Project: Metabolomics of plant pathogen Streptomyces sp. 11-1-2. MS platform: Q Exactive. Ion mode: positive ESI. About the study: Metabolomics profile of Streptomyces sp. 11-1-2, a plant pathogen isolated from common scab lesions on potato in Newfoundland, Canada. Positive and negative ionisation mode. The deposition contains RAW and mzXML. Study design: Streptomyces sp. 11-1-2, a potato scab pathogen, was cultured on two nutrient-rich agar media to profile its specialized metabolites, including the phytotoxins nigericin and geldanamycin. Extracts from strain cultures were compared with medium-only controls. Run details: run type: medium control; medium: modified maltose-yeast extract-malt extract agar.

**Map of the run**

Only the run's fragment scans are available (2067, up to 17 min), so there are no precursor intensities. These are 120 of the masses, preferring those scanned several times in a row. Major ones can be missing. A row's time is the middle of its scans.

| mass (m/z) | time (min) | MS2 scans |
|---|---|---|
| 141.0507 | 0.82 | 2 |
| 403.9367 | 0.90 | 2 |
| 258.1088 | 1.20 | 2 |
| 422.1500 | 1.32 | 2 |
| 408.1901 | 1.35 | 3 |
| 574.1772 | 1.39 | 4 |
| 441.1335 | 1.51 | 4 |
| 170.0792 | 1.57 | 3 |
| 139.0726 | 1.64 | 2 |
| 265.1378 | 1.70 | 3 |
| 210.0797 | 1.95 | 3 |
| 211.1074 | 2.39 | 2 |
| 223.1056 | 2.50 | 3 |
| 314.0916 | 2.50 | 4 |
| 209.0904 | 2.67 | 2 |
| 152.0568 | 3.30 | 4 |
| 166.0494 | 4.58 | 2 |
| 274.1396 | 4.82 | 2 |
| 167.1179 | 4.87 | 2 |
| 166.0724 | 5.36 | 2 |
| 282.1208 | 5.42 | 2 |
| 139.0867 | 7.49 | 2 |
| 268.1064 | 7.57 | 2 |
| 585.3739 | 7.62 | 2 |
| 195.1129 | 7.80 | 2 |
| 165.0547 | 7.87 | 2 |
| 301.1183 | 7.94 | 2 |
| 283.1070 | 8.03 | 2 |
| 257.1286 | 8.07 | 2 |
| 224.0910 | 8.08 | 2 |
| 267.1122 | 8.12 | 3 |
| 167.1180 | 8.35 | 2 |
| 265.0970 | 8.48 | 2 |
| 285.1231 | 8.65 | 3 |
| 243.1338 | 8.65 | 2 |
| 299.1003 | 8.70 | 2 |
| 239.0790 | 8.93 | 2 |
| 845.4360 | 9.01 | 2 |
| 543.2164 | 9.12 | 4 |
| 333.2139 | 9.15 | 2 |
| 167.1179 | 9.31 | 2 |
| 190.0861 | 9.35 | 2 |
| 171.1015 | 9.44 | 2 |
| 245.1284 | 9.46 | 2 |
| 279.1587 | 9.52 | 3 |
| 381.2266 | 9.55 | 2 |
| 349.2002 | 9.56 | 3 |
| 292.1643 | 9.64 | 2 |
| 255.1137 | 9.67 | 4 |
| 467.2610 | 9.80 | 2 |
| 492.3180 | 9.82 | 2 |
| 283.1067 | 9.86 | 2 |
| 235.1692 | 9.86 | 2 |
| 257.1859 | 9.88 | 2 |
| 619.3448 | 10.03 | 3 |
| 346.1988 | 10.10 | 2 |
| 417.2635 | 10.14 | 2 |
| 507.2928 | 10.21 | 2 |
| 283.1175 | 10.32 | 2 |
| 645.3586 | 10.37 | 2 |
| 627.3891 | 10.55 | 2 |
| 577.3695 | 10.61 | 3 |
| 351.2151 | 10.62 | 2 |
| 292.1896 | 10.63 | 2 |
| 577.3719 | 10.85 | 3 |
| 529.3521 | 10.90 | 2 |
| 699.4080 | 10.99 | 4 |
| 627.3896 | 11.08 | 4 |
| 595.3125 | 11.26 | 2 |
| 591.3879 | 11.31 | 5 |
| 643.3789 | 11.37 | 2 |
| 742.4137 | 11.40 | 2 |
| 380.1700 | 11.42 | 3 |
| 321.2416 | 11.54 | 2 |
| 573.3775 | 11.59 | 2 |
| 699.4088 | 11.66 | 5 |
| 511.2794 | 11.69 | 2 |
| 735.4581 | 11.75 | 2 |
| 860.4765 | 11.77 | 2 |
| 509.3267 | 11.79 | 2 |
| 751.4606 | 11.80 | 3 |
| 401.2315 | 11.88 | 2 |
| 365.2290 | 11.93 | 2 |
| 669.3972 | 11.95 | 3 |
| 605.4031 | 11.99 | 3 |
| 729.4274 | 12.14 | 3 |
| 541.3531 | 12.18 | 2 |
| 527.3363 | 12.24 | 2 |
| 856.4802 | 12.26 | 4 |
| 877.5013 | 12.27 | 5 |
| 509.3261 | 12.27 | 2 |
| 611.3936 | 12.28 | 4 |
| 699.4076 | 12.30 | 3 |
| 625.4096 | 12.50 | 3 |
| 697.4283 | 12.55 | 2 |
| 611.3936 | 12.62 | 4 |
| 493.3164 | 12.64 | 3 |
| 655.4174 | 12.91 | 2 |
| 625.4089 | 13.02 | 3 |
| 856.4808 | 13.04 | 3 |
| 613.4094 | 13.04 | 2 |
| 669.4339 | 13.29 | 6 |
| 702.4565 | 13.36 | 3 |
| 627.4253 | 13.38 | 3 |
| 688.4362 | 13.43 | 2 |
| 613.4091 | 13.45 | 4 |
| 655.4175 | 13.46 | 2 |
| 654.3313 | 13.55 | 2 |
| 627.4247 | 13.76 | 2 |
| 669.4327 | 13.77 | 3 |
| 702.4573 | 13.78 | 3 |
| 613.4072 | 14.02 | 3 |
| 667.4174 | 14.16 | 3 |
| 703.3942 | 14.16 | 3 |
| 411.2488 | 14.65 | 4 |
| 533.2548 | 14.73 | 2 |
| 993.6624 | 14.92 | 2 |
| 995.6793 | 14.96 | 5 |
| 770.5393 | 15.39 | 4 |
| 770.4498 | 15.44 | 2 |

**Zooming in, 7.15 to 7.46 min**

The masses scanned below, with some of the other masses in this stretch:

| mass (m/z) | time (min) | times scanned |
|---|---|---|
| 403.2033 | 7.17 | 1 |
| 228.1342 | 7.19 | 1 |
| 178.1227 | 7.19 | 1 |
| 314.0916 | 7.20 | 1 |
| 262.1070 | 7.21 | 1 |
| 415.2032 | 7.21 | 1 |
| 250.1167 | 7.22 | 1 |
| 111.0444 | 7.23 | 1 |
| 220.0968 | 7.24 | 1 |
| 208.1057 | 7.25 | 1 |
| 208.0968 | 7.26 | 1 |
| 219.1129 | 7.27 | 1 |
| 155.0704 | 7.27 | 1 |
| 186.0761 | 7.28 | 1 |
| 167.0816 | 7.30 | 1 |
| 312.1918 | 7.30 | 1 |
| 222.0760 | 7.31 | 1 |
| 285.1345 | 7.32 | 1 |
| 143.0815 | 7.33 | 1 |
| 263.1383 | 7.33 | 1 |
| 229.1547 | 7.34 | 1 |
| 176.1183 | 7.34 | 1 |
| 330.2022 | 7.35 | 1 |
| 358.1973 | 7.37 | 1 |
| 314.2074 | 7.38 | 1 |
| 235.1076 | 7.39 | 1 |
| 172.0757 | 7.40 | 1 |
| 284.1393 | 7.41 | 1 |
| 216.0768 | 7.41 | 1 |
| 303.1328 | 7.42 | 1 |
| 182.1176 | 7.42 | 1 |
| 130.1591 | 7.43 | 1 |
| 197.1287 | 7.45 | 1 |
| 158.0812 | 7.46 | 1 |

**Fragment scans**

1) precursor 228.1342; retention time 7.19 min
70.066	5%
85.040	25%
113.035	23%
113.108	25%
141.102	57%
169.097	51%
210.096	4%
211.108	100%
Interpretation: Ion C10H18N3O3+, likely [M+H]+ of C10H17N3O3; structure open. Estimated probability 0.90. Likely class: Carboxylic acids and derivatives.
Peak assignments: 70.066 C4H8N+; 85.040 C3H5N2O+; 113.035 C4H5N2O2+; 113.108 C6H13N2+; 141.102 C7H13N2O+ (loss of C3H5NO2); 169.097 C8H13N2O2+ (loss of C2H5NO); 211.108 C10H15N2O3+ (loss of NH3)
Ranked candidates for C10H17N3O3 [M+H]+: Cordycedipeptide A, CCC(C)C1NC(=O)C(CC(N)=O)NC1=O: 0.39; CC(C)CC1NC(=O)C(CC(N)=O)NC1=O: 0.20; something else: 0.41

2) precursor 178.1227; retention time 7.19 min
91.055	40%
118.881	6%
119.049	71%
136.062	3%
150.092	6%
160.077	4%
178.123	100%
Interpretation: The ion is C11H16NO+. Estimated probability 0.99.
Peak assignments: 91.055 C7H7+ (loss of C4H9NO); 119.049 C8H7O+ (loss of C3H9N); 150.092 C9H12NO+ (loss of C2H4); 178.123 precursor

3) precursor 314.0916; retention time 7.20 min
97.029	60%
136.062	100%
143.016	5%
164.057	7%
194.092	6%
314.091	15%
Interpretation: Ion C11H16N5O4S+, likely [M+H]+ of C11H15N5O4S; structure open. Estimated probability 0.98.
Peak assignments: 97.029 C5H5O2+; 136.062 C5H6N5+; 143.016 C6H7O2S+; 164.057 C6H6N5O+; 194.092 C9H12N3O2+; 314.091 precursor

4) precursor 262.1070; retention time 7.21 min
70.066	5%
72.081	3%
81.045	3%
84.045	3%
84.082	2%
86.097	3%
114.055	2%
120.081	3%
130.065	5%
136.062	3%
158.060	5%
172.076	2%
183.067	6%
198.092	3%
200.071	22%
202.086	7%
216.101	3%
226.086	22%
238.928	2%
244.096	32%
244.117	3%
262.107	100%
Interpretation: Ion C14H16NO4+, likely [M+H]+ of C14H15NO4; structure open. Estimated probability 0.83.
Peak assignments: 70.066 C4H8N+; 72.081 C4H10N+; 84.045 C4H6NO+; 84.082 C5H10N+; 114.055 C5H8NO2+; 120.081 C8H10N+; 130.065 C9H8N+; 158.060 C10H8NO+; 172.076 C11H10NO+ (loss of C3H6O3); 183.067 C12H9NO+•; 198.092 C13H12NO+ (loss of CH2O2 + H2O); 200.071 C12H10NO2+ (loss of C2H6O2); 202.086 C12H12NO2+ (loss of C2H4O2); 226.086 C14H12NO2+ (loss of 2 H2O); 262.107 precursor

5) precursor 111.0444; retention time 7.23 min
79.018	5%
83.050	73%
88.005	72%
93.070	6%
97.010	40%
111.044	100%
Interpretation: Tentative composition C6H7O2+.

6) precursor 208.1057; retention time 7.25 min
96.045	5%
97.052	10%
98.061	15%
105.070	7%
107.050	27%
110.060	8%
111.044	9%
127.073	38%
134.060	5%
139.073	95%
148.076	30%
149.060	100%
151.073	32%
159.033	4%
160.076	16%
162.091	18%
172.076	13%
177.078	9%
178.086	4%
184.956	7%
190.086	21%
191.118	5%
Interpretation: Fragments with one fitting formula: 111.044 C6H7O2+, 110.060 C6H8NO+, 98.061 C5H8NO+, 96.045 C5H6NO+. No formula scored well. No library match.

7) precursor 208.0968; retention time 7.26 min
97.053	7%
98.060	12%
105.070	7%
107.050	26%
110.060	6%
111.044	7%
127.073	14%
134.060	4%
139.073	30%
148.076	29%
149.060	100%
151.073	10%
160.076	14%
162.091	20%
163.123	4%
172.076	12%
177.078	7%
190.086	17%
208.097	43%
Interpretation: Ion C11H14NO3+, likely [M+H]+ of C11H13NO3; structure open. Estimated probability 0.98.
Peak assignments: 98.060 C5H8NO+; 105.070 C8H9+; 107.050 C7H7O+; 110.060 C6H8NO+ (loss of C5H6O2); 111.044 C6H7O2+ (loss of C5H7NO); 134.060 C8H8NO+ (loss of C3H6O2); 148.076 C9H10NO+ (loss of C2H4O2); 149.060 C9H9O2+ (loss of C2H5NO); 160.076 C10H10NO+ (loss of CH4O2); 162.091 C10H12NO+ (loss of CH2O2); 172.076 C11H10NO+ (loss of 2 H2O); 190.086 C11H12NO2+ (loss of H2O); 208.097 precursor

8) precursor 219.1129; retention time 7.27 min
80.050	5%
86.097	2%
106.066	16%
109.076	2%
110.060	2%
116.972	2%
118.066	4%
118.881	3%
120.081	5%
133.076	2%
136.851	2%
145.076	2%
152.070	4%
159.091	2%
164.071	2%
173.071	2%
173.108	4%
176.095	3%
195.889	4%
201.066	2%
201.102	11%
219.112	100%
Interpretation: The ion is C12H15N2O2+. Estimated probability 1.00.
Peak assignments: 80.050 C5H6N+; 106.066 C7H8N+; 109.076 C6H9N2+; 110.060 C6H8NO+; 118.066 C8H8N+; 120.081 C8H10N+ (loss of C4H5NO2); 133.076 C8H9N2+ (loss of C4H6O2); 145.076 C9H9N2+ (loss of C3H6O2); 152.070 C8H10NO2+ (loss of C4H5N); 159.091 C10H11N2+ (loss of C2H4O2); 164.071 C9H10NO2+ (loss of C3H5N); 173.071 C10H9N2O+ (loss of C2H6O); 173.108 C11H13N2+ (loss of CH2O2); 176.095 C10H12N2O+•; 219.112 precursor

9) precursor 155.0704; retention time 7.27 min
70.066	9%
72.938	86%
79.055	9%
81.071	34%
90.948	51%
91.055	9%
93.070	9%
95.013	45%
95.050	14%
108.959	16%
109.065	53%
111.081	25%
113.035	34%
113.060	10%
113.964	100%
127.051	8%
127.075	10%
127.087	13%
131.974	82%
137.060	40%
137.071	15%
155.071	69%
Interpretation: The ion is C8H11O3+. Much of the strong signal is not assigned to this ion.

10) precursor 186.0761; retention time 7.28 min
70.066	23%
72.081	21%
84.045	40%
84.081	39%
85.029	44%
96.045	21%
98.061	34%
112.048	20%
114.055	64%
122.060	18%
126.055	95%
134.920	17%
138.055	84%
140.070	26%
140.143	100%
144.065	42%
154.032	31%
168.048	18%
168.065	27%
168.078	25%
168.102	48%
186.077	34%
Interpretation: The ion is C8H12NO4+. Estimated probability 0.99.
Peak assignments: 70.066 C4H8N+; 72.081 C4H10N+; 84.045 C4H6NO+; 84.081 C5H10N+; 85.029 C4H5O2+; 96.045 C5H6NO+ (loss of C3H6O3); 98.061 C5H8NO+ (loss of C3H4O3); 114.055 C5H8NO2+ (loss of C3H4O2); 122.060 C7H8NO+ (loss of CH2O2 + H2O); 126.055 C6H8NO2+ (loss of C2H4O2); 138.055 C7H8NO2+ (loss of CH4O2); 140.070 C7H10NO2+ (loss of CH2O2); 144.065 C6H10NO3+ (loss of C2H2O); 168.065 C8H10NO3+ (loss of H2O); 186.077 precursor

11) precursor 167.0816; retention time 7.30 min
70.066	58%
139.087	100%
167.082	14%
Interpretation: The ion is C8H11N2O2+. Estimated probability 0.99.
Peak assignments: 70.066 C4H8N+ (loss of C4H3NO2); 139.087 C7H11N2O+ (loss of CO); 167.082 precursor
Ranked candidates for C8H10N2O2 [M+H]+: C=C1NC(=O)C2CCCN2C1=O: 0.29; something else: 0.71

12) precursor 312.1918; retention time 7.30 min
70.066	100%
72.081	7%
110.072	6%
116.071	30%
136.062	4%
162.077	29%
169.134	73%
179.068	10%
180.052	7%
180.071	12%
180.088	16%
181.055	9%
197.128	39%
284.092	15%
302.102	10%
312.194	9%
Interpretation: Ion C15H26N3O4+, likely [M+H]+ of C15H25N3O4; structure open. Estimated probability 0.99.
Peak assignments: 70.066 C4H8N+; 72.081 C4H10N+; 110.072 C5H8N3+; 116.071 C5H10NO2+; 169.134 C9H17N2O+; 197.128 C10H17N2O2+; 312.194 precursor
Ranked candidates for C15H25N3O4 [M+H]+: Pro-Val-Pro, CC(C)C(NC(=O)C1CCCN1)C(=O)N1CCCC1C(=O)O: 0.48; something else: 0.52

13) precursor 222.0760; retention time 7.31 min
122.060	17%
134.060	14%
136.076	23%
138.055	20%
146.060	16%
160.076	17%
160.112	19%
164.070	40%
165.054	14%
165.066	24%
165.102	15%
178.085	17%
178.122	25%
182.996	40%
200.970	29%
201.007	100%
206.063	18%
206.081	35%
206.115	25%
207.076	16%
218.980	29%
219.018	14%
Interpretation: Tentative composition C11H12NO4+. This spectrum alone may not be enough to confirm it. Much of the strong signal is not assigned to this ion.

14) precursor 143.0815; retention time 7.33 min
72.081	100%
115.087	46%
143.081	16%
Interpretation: Ion C6H11N2O2+, likely [M+H]+ of C6H10N2O2; structure open. Estimated probability 0.78.
Peak assignments: 72.081 C4H10N+ (loss of C2HNO2); 115.087 C5H11N2O+ (loss of CO); 143.081 precursor

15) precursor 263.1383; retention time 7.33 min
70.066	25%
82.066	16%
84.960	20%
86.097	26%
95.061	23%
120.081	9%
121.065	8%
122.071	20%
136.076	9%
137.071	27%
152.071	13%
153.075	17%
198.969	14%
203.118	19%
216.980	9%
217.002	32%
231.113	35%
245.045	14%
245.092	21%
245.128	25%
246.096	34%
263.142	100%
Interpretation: Precursor loses H2O to 245.128, CH4O to 231.113, C2H4O2 to 203.118. Fragments with one fitting formula: 152.071 C8H10NO2+, 137.071 C7H9N2O+, 136.076 C8H10NO+, 121.065 C8H9O+, 120.081 C8H10N+, 95.061 C5H7N2+, 86.097 C5H12N+, 82.066 C5H8N+, 70.066 C4H8N+. Often a marker: 136.076 (tyrosine immonium), 120.081 (phenylalanine immonium), 86.097 (leucine or isoleucine immonium); isomers are possible. No formula scored well. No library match.

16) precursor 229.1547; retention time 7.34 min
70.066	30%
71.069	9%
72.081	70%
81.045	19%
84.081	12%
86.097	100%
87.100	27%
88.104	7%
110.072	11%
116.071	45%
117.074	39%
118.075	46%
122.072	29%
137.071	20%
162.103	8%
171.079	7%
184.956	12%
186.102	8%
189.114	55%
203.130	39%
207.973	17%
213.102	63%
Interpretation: Ion C11H21N2O3+, likely [M+H]+ of C11H20N2O3; structure open. Much of the strong signal is not assigned to this ion.

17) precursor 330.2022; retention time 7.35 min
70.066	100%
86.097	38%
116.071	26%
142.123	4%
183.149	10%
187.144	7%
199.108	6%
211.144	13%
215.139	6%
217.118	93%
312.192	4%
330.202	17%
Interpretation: [M+H]+ of C15H27N3O5; a weak lead is Ile-Pro-Thr, CCC(C)C(N)C(=O)N1CCCC1C(=O)NC(C(=O)O)C(C)O or something close to it. Estimated probability 0.61. Likely class: Carboxylic acids and derivatives.
Peak assignments: 70.066 C4H8N+; 86.097 C5H12N+; 116.071 C5H10NO2+; 142.123 C8H16NO+; 183.149 C10H19N2O+; 187.144 C9H19N2O2+; 199.108 C9H15N2O3+; 211.144 C11H19N2O2+; 215.139 C10H19N2O3+; 217.118 C9H17N2O4+; 312.192 C15H26N3O4+ (loss of H2O); 330.202 precursor

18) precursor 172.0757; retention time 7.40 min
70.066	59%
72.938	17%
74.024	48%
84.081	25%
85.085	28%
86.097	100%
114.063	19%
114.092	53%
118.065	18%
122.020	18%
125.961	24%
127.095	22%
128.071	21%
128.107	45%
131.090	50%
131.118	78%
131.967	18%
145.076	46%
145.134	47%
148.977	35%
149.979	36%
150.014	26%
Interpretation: Tentative composition C11H10NO+. This spectrum alone may not be enough to confirm it. Much of the strong signal is not assigned to this ion.

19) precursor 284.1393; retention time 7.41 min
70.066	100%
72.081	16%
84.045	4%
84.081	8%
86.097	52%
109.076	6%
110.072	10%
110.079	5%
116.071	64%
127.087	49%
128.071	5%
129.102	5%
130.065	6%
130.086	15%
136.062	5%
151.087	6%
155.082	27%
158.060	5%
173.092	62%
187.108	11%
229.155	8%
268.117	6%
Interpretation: Fragments with one fitting formula: 151.087 C8H11N2O+, 130.086 C6H12NO2+, 130.065 C9H8N+, 116.071 C5H10NO2+, 110.072 C5H8N3+, 109.076 C6H9N2+, 86.097 C5H12N+, 84.081 C5H10N+, 72.081 C4H10N+, 70.066 C4H8N+. Often a marker: 86.097 (leucine or isoleucine immonium), 70.066 (proline immonium); isomers are possible. No formula scored well. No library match.

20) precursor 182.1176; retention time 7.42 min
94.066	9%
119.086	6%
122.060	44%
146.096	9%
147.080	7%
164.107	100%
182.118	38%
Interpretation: Ion C10H16NO2+, likely [M+H]+ of C10H15NO2; structure open. Estimated probability 0.87.
Peak assignments: 94.066 C6H8N+ (loss of C4H8O2); 119.086 C9H11+ (loss of CH5NO2); 122.060 C7H8NO+ (loss of C3H8O); 146.096 C10H12N+ (loss of 2 H2O); 147.080 C10H11O+ (loss of H2O + NH3); 164.107 C10H14NO+ (loss of H2O); 182.118 precursor

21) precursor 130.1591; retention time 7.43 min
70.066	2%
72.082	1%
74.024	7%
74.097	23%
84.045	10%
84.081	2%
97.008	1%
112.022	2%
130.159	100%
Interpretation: The ion is C8H20N+. Estimated probability 1.00. Likely class: Organonitrogen compounds.
Peak assignments: 72.082 C4H10N+ (loss of C4H10); 74.097 C4H12N+ (loss of C4H8); 130.159 precursor

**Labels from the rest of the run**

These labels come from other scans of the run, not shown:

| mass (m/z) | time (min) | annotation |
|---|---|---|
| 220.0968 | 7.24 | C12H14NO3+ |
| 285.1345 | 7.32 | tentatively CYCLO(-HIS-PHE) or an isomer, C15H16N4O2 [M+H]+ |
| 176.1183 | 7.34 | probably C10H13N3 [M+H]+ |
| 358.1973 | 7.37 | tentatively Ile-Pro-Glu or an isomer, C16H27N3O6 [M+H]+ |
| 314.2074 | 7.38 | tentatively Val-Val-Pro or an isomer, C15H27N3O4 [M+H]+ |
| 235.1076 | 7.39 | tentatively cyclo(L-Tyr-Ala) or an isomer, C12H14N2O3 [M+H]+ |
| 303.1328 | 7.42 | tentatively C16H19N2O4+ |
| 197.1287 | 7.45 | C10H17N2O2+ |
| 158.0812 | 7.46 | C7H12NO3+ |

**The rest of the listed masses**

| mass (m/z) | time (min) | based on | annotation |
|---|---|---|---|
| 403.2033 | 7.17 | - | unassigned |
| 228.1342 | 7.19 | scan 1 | probably C10H17N3O3 [M+H]+ |
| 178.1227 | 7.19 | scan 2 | C11H16NO+ |
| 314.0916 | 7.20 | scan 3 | probably C11H15N5O4S [M+H]+ |
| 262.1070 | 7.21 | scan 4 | probably C14H15NO4 [M+H]+ |
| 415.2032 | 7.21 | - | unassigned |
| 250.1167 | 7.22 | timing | probably [M+Na]+ of the molecule that gives 228.1342 (C10H17N3O3) |
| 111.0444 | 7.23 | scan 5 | tentatively C6H7O2+ |
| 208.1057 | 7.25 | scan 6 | unassigned |
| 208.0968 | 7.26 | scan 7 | probably C11H13NO3 [M+H]+ |
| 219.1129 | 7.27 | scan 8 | C12H15N2O2+ |
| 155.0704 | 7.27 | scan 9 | probably C8H11O3+ (the spectrum may be mixed) |
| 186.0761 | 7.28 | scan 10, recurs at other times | C8H12NO4+ (perhaps background, or a peak's tail) |
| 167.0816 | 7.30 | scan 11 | C8H11N2O2+ |
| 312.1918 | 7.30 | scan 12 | probably C15H25N3O4 [M+H]+ |
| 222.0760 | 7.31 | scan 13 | tentatively C11H12NO4+ (the spectrum may be mixed) |
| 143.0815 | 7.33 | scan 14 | probably C6H10N2O2 [M+H]+ |
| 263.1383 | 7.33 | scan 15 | unassigned |
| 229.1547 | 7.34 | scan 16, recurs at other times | probably C11H20N2O3 [M+H]+ (the spectrum may be mixed) (perhaps background, or a peak's tail) |
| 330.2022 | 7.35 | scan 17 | tentatively Ile-Pro-Thr or an isomer, C15H27N3O5 [M+H]+ |
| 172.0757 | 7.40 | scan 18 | tentatively C11H10NO+ (the spectrum may be mixed) |
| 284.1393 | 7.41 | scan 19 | unassigned |
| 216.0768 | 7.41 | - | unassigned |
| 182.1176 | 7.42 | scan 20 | probably C10H15NO2 [M+H]+ |
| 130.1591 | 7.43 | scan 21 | C8H20N+ |

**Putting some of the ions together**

- At 7.19 min, 2 masses probably come from one molecule, C10H17N3O3: 228.1342 [M+H]+ and 250.1167 [M+Na]+.